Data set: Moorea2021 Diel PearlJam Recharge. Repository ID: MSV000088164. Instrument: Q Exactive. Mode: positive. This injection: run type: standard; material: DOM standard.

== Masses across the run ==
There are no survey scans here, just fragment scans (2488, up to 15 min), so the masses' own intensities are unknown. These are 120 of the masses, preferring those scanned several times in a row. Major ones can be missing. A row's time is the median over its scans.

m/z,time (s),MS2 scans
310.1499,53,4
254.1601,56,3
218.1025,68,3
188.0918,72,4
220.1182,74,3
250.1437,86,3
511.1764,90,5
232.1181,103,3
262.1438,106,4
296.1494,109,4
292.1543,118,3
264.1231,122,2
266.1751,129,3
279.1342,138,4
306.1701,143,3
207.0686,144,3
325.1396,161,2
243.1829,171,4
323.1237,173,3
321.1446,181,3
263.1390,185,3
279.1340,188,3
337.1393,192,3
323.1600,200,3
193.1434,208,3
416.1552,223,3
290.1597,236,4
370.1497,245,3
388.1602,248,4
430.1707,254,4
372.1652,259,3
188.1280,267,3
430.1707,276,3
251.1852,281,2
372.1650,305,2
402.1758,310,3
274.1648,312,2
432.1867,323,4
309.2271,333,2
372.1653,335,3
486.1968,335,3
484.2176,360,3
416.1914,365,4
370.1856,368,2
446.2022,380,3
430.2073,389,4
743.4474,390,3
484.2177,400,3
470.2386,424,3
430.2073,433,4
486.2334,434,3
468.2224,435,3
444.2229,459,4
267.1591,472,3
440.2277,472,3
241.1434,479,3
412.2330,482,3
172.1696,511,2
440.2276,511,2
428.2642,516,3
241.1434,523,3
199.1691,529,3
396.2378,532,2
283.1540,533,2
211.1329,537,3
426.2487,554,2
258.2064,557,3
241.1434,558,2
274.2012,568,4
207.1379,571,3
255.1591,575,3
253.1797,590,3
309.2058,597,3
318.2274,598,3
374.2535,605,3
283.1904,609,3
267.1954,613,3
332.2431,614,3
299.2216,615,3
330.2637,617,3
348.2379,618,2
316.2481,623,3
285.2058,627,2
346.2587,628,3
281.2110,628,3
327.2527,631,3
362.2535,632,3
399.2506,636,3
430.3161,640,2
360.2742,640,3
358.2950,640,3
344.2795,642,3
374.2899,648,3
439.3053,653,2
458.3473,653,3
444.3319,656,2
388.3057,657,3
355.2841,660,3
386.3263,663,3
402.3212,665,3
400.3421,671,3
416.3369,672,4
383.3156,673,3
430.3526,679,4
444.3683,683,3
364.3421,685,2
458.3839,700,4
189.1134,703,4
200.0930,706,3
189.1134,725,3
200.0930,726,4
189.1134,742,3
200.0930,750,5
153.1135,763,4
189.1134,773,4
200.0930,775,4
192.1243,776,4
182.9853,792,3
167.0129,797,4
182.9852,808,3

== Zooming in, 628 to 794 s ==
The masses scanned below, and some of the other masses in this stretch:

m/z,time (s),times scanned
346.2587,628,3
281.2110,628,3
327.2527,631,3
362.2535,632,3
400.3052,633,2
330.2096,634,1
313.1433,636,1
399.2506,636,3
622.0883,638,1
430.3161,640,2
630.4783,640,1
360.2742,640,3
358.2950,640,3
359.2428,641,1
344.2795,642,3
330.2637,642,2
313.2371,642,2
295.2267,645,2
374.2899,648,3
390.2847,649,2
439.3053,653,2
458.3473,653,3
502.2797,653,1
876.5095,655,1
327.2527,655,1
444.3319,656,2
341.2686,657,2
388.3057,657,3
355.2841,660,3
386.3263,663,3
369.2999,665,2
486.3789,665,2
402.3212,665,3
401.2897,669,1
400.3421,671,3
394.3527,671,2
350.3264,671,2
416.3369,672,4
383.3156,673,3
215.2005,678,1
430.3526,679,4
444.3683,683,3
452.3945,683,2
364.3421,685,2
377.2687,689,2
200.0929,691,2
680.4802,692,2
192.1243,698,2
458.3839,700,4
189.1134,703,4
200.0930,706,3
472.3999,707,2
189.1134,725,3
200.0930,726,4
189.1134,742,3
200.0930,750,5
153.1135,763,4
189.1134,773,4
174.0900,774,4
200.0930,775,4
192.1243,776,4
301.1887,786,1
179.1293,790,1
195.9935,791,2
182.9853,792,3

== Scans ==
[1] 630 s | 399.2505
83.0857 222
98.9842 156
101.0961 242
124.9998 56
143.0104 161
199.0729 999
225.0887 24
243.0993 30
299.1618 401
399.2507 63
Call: Tri(butoxyethyl)phosphate, C18H39O7P, [M+H]+, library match (level 2). SMILES C(CCC)OCCOP(=O)(OCCOCCCC)OCCOCCCC.
Assigned peaks: 83.0857 C6H11+; 98.9842 H4O4P+; 101.0961 C6H13O+ (piece *CCOCCCC); 124.9998 C2H6O4P+; 143.0104 C2H8O5P+; 199.0729 C6H16O5P+; 225.0887 C8H18O5P+; 243.0993 C8H20O6P+; 299.1618 C12H28O6P+ (piece *OP(=O)(OCCOCCCC)OCCOCCCC); 399.2507 precursor

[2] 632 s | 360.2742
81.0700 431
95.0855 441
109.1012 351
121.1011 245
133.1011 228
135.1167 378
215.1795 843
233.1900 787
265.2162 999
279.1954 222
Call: Ion formula C19H38NO5+; adduct and structure open. Confidence 0.99.
Assigned peaks: 81.0700 C6H9+; 95.0855 C7H11+; 109.1012 C8H13+; 121.1011 C9H13+; 133.1011 C10H13+; 135.1167 C10H15+; 215.1795 C16H23+; 233.1900 C16H25O+; 265.2162 C17H29O2+; 279.1954 C17H27O3+

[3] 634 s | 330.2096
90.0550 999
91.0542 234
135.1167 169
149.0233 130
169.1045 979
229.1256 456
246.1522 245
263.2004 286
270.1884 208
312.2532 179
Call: C17H32NO3S+; most likely C17H31NO3S as [M+H]+. No structure assigned. Confidence 0.90.
Assigned peaks: 90.0550 C3H8NO2+; 91.0542 C7H7+; 135.1167 C10H15+; 169.1045 C10H17S+; 229.1256 C12H21O2S+; 246.1522 C12H24NO2S+ (C5H8O lost); 263.2004 C17H27O2+; 270.1884 C15H28NOS+ (C2H4O2 lost)

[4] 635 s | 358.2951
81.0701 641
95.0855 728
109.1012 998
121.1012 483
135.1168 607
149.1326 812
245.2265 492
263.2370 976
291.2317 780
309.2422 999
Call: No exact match. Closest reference: MG 18:2 ([M+NH4]+ 372.3108), shifted by -14.0157 (-CH2). That gives C20H36O4 ([M+NH4]+). Treat the relationship as a lead only.
Assigned peaks: 81.0701 C6H9+; 95.0855 C7H11+; 109.1012 C8H13+; 121.1012 C9H13+; 135.1168 C10H15+; 149.1326 C11H17+; 245.2265 C18H29+; 263.2370 C18H31O+

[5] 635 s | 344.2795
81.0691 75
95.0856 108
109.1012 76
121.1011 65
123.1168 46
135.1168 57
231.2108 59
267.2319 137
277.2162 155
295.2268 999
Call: Ion formula C19H38NO4+; adduct and structure open. Confidence 1.00. Class: Fatty Acyls.
Assigned peaks: 81.0691 C6H9+; 95.0856 C7H11+; 109.1012 C8H13+; 121.1011 C9H13+; 123.1168 C9H15+; 135.1168 C10H15+; 231.2108 C17H27+; 267.2319 C17H31O2+ (C2H7NO2 lost); 277.2162 C18H29O2+; 295.2268 C18H31O3+

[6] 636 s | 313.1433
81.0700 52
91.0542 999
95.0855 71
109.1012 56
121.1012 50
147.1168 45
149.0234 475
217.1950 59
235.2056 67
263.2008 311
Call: [M+H]+ of C19H20O4; a weak lead is Benzyl butyl phthalate, CCCCOC(=O)c1ccccc1C(=O)OCc1ccccc1 or something close to it. Confidence 0.66.
Assigned peaks: 81.0700 C6H9+; 91.0542 C7H7+; 95.0855 C7H11+; 109.1012 C8H13+; 121.1012 C9H13+; 147.1168 C11H15+; 149.0234 C8H5O3+
Possible structures for C19H20O4 [M+H]+ (probability): Benzyl butyl phthalate, CCCCOC(=O)c1ccccc1C(=O)OCc1ccccc1 (0.13); not listed (0.87)

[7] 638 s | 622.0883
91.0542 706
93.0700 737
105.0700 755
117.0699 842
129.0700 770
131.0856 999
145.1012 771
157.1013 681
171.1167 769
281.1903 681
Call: Ranked ion formulas (unconfirmed): C22H24NO20+, score 0.74. If C22H24NO20+: peaks explained: 171.1167 C13H15+, 157.1013 C12H13+, 145.1012 C11H13+, 131.0856 C10H11+, 129.0700 C10H9+, 117.0699 C9H9+, 105.0700 C8H9+, 93.0700 C7H9+, 91.0542 C7H7+.

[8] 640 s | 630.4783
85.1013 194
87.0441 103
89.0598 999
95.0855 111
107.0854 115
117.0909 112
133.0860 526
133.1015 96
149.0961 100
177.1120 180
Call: Low-mass fragments fit 149.0961 C10H13O+, 133.1015 C10H13+, 133.0860 C6H13O3+, 117.0909 C6H13O2+, 107.0854 C8H11+, 95.0855 C7H11+, 89.0598 C4H9O2+, 87.0441 C4H7O2+, 85.1013 C6H13+. Possible markers: 133.0860 (polyethylene glycol unit), 89.0598 (polyethylene glycol unit).

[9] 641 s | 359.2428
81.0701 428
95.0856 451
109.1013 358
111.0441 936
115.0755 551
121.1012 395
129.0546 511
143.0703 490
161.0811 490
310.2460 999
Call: C19H35O6+; most likely C19H34O6 as [M+H]+. No structure assigned. Confidence 0.96. Class: Fatty Acyls.
Assigned peaks: 81.0701 C6H9+; 95.0856 C7H11+; 109.1013 C8H13+; 111.0441 C6H7O2+; 115.0755 C6H11O2+; 121.1012 C9H13+; 129.0546 C6H9O3+; 143.0703 C7H11O3+; 161.0811 C7H13O4+

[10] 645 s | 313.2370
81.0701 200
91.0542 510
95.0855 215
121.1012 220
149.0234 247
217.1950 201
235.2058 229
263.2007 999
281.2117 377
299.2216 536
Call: Tentatively the lipid FA 17:2;O2 methyl ester (C18H32O4, [M+H]+). Confidence 0.54.
Assigned peaks: 81.0701 C6H9+; 91.0542 C7H7+; 95.0855 C7H11+; 121.1012 C9H13+; 217.1950 C16H25+; 235.2058 C16H27O+ (C2H6O3 lost); 263.2007 C17H27O2+; 281.2117 C17H29O3+ (CH4O lost); 299.2216 C17H31O4+ (CH2 lost)

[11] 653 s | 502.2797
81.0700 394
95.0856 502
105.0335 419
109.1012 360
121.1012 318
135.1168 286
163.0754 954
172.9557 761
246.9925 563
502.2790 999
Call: C28H40NO7+; most likely C28H39NO7 as [M+H]+. No structure assigned. Confidence 0.83.
Assigned peaks: 81.0700 C6H9+; 95.0856 C7H11+; 105.0335 C7H5O+; 109.1012 C8H13+; 121.1012 C9H13+; 135.1168 C10H15+; 163.0754 C10H11O2+; 502.2790 precursor

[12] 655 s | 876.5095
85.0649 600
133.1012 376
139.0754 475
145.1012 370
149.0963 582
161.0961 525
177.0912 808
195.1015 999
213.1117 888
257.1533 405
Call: [M+NH4]+ of C47H70O14; a weak lead is CC1=CC(C)CC2(C)CCC(O2)C23CCC(C)(CC(O2)C2OC(C)(CC2=O)C2OC4(CCCC(O4)C(C)C(=O)OC4CC(C5(O)OCCC(C)C5O)OC4C=C1)CCC2O)O3 or something close to it. Confidence 0.51.
Assigned peaks: 85.0649 C5H9O+; 133.1012 C10H13+; 139.0754 C8H11O2+; 145.1012 C11H13+; 149.0963 C10H13O+; 161.0961 C11H13O+; 177.0912 C11H13O2+; 195.1015 C11H15O3+; 213.1117 C11H17O4+; 257.1533 C17H21O2+

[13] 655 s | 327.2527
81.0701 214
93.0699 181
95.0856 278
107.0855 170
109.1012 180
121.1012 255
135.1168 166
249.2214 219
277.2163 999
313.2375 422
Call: C19H35O4+; most likely C19H34O4 as [M+H]+. No structure assigned. Confidence 0.76.
Assigned peaks: 81.0701 C6H9+; 93.0699 C7H9+; 95.0856 C7H11+; 107.0855 C8H11+; 109.1012 C8H13+; 121.1012 C9H13+; 135.1168 C10H15+; 249.2214 C17H29O+ (C2H6O3 lost); 277.2163 C18H29O2+; 313.2375 C18H33O4+ (CH2 lost)

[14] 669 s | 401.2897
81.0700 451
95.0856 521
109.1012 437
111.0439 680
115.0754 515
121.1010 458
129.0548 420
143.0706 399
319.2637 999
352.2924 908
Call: C22H41O6+; most likely C22H40O6 as [M+H]+. No structure assigned. Confidence 0.82.
Assigned peaks: 81.0700 C6H9+; 95.0856 C7H11+; 109.1012 C8H13+; 111.0439 C6H7O2+; 115.0754 C6H11O2+; 121.1010 C9H13+; 129.0548 C6H9O3+; 143.0706 C7H11O3+; 319.2637 C21H35O2+

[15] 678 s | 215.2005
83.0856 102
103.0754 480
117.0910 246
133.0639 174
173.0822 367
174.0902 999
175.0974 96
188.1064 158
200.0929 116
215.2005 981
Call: C13H27O2+; most likely C13H26O2 as [M+H]+. No structure assigned.

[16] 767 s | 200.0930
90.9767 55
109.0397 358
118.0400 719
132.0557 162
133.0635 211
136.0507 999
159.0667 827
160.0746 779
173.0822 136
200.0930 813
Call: Ion formula C10H10N5+; adduct and structure open. Confidence 0.93.
Assigned peaks: 118.0400 C6H4N3+ (C4H6N2 lost); 132.0557 C7H6N3+ (C3H4N2 lost); 133.0635 C7H7N3+•; 159.0667 C8H7N4+ (C2H3N lost); 160.0746 C8H8N4+•; 173.0822 C9H9N4+ (HCN lost); 200.0930 precursor

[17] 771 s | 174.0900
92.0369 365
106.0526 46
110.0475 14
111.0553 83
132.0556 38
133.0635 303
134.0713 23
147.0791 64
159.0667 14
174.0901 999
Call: Losses from the precursor: HCN to 147.0791. Low-mass fragments fit 134.0713 C7H8N3+, 132.0556 C7H6N3+.

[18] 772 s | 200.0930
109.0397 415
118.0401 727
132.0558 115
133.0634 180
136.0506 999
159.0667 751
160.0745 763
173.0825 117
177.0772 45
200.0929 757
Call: Ion formula C10H10N5+; adduct and structure open. Confidence 0.93.
Assigned peaks: 118.0401 C6H4N3+ (C4H6N2 lost); 132.0558 C7H6N3+ (C3H4N2 lost); 133.0634 C7H7N3+•; 159.0667 C8H7N4+ (C2H3N lost); 160.0745 C8H8N4+•; 173.0825 C9H9N4+ (HCN lost); 200.0929 precursor

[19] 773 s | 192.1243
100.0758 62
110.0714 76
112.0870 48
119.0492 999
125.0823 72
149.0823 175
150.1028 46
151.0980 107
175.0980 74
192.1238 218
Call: Ion formula probably C9H14N5+.

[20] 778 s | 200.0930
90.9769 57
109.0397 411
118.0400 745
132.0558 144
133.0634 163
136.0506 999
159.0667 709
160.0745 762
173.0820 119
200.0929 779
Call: Ion formula C10H10N5+; adduct and structure open. Confidence 0.93.
Assigned peaks: 118.0400 C6H4N3+ (C4H6N2 lost); 132.0558 C7H6N3+ (C3H4N2 lost); 133.0634 C7H7N3+•; 159.0667 C8H7N4+ (C2H3N lost); 160.0745 C8H8N4+•; 173.0820 C9H9N4+ (HCN lost); 200.0929 precursor

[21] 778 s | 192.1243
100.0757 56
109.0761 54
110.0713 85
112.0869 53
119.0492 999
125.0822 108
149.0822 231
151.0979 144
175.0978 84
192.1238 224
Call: Ion formula probably C9H14N5+.

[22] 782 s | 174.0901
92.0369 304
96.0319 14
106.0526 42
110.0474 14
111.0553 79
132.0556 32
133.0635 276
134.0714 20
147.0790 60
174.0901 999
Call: Losses from the precursor: HCN to 147.0790. Low-mass fragments fit 134.0714 C7H8N3+, 132.0556 C7H6N3+.

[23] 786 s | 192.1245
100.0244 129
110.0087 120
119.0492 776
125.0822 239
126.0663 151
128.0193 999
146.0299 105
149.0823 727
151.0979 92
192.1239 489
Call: Ion formula probably C9H14N5+. This ion alone may not settle the call.

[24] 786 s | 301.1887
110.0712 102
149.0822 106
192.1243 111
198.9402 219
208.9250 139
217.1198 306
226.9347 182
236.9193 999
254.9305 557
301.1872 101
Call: Low-mass fragments fit 110.0712 C5H8N3+.

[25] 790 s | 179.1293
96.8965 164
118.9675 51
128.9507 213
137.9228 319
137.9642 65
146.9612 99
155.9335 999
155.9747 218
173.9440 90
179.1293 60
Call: Ion formula C9H15N4+; adduct and structure open. This scan alone may not settle the call. Much of the strong signal is not assigned to this ion.

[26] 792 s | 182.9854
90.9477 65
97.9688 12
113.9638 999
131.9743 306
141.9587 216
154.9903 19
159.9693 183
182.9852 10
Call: Likely inorganic or metal-containing ion. Confidence 0.80.

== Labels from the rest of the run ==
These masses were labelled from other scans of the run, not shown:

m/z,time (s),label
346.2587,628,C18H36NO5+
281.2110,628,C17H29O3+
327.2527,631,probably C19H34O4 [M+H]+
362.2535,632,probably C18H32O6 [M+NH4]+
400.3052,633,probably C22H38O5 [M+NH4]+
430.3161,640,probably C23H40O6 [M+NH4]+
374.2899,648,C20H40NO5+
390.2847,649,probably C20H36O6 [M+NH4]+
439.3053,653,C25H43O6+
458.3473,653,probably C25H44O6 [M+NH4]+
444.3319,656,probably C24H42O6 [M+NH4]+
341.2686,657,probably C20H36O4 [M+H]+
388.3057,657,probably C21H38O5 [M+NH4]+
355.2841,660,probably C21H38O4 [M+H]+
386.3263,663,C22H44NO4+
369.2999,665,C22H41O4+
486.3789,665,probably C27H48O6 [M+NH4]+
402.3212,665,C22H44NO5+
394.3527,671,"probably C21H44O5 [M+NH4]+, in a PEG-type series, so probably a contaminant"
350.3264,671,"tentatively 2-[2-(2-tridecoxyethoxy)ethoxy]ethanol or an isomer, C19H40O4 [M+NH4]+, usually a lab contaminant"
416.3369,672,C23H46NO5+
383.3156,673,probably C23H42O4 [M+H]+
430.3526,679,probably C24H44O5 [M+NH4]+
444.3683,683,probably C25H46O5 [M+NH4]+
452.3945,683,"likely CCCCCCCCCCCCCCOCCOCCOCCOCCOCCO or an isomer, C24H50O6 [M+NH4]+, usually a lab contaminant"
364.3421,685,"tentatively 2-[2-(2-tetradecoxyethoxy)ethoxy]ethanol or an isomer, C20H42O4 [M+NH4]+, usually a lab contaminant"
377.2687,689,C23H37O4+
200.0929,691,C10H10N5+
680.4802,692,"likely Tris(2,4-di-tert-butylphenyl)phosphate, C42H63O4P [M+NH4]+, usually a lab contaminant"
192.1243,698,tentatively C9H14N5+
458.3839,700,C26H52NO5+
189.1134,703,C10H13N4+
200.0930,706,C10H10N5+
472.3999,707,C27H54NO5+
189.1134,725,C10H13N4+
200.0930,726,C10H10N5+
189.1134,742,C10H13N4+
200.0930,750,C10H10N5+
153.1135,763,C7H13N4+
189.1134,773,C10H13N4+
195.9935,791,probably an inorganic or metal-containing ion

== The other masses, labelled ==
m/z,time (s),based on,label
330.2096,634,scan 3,probably C17H31NO3S [M+H]+
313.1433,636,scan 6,"tentatively Benzyl butyl phthalate or an isomer, C19H20O4 [M+H]+, usually a lab contaminant"
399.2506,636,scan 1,"putatively Tri(butoxyethyl)phosphate, C18H39O7P [M+H]+, usually a lab contaminant"
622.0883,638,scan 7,unlabelled
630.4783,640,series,"likely a PEG-type polymer or detergent, in a series with steps of C2H4O"
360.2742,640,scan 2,C19H38NO5+
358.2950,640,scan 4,probably C20H36O4 [M+NH4]+
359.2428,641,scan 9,probably C19H34O6 [M+H]+
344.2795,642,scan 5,C19H38NO4+
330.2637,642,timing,probably [M+NH4]+ of the molecule that gives 313.2371 (tentatively FA 17:2;O2 methyl ester)
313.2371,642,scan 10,"tentatively FA 17:2;O2 methyl ester, C18H32O4 [M+H]+"
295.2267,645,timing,probably [M+H-H2O]+ of the molecule that gives 313.2371 (tentatively FA 17:2;O2 methyl ester)
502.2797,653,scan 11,probably C28H39NO7 [M+H]+
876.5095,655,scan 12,"tentatively CC1=CC(C)CC2(C)CCC(O2)C23CCC(C)(CC(O2)C2OC(C)(CC2=O)C2OC4(CCCC(O4)C(C)C(=O)OC4CC(C5(O)OCCC(C)C5O)OC4C=C1)CCC2O)O3 or an isomer, C47H70O14 [M+NH4]+"
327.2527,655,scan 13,probably C19H34O4 [M+H]+
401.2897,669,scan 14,probably C22H40O6 [M+H]+
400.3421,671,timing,probably [M+NH4]+ of the molecule that gives 383.3156 (C23H42O4)
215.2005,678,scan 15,probably C13H26O2 [M+H]+
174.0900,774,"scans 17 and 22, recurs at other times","unlabelled (perhaps background, or a peak's tail)"
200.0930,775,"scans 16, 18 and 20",C10H10N5+
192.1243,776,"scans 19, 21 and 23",tentatively C9H14N5+
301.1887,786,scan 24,unlabelled
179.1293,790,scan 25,probably C9H15N4+ (the spectrum may be mixed)
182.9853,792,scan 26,probably an inorganic or metal-containing ion

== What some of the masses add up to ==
- At 642 s, 3 masses probably come from one molecule, tentatively FA 17:2;O2 methyl ester (C18H32O4): 313.2371 [M+H]+, 330.2637 [M+NH4]+ and 295.2267 [M+H-H2O]+.
- At 673 s, 2 masses probably come from one molecule, C23H42O4: 383.3156 [M+H]+ and 400.3421 [M+NH4]+.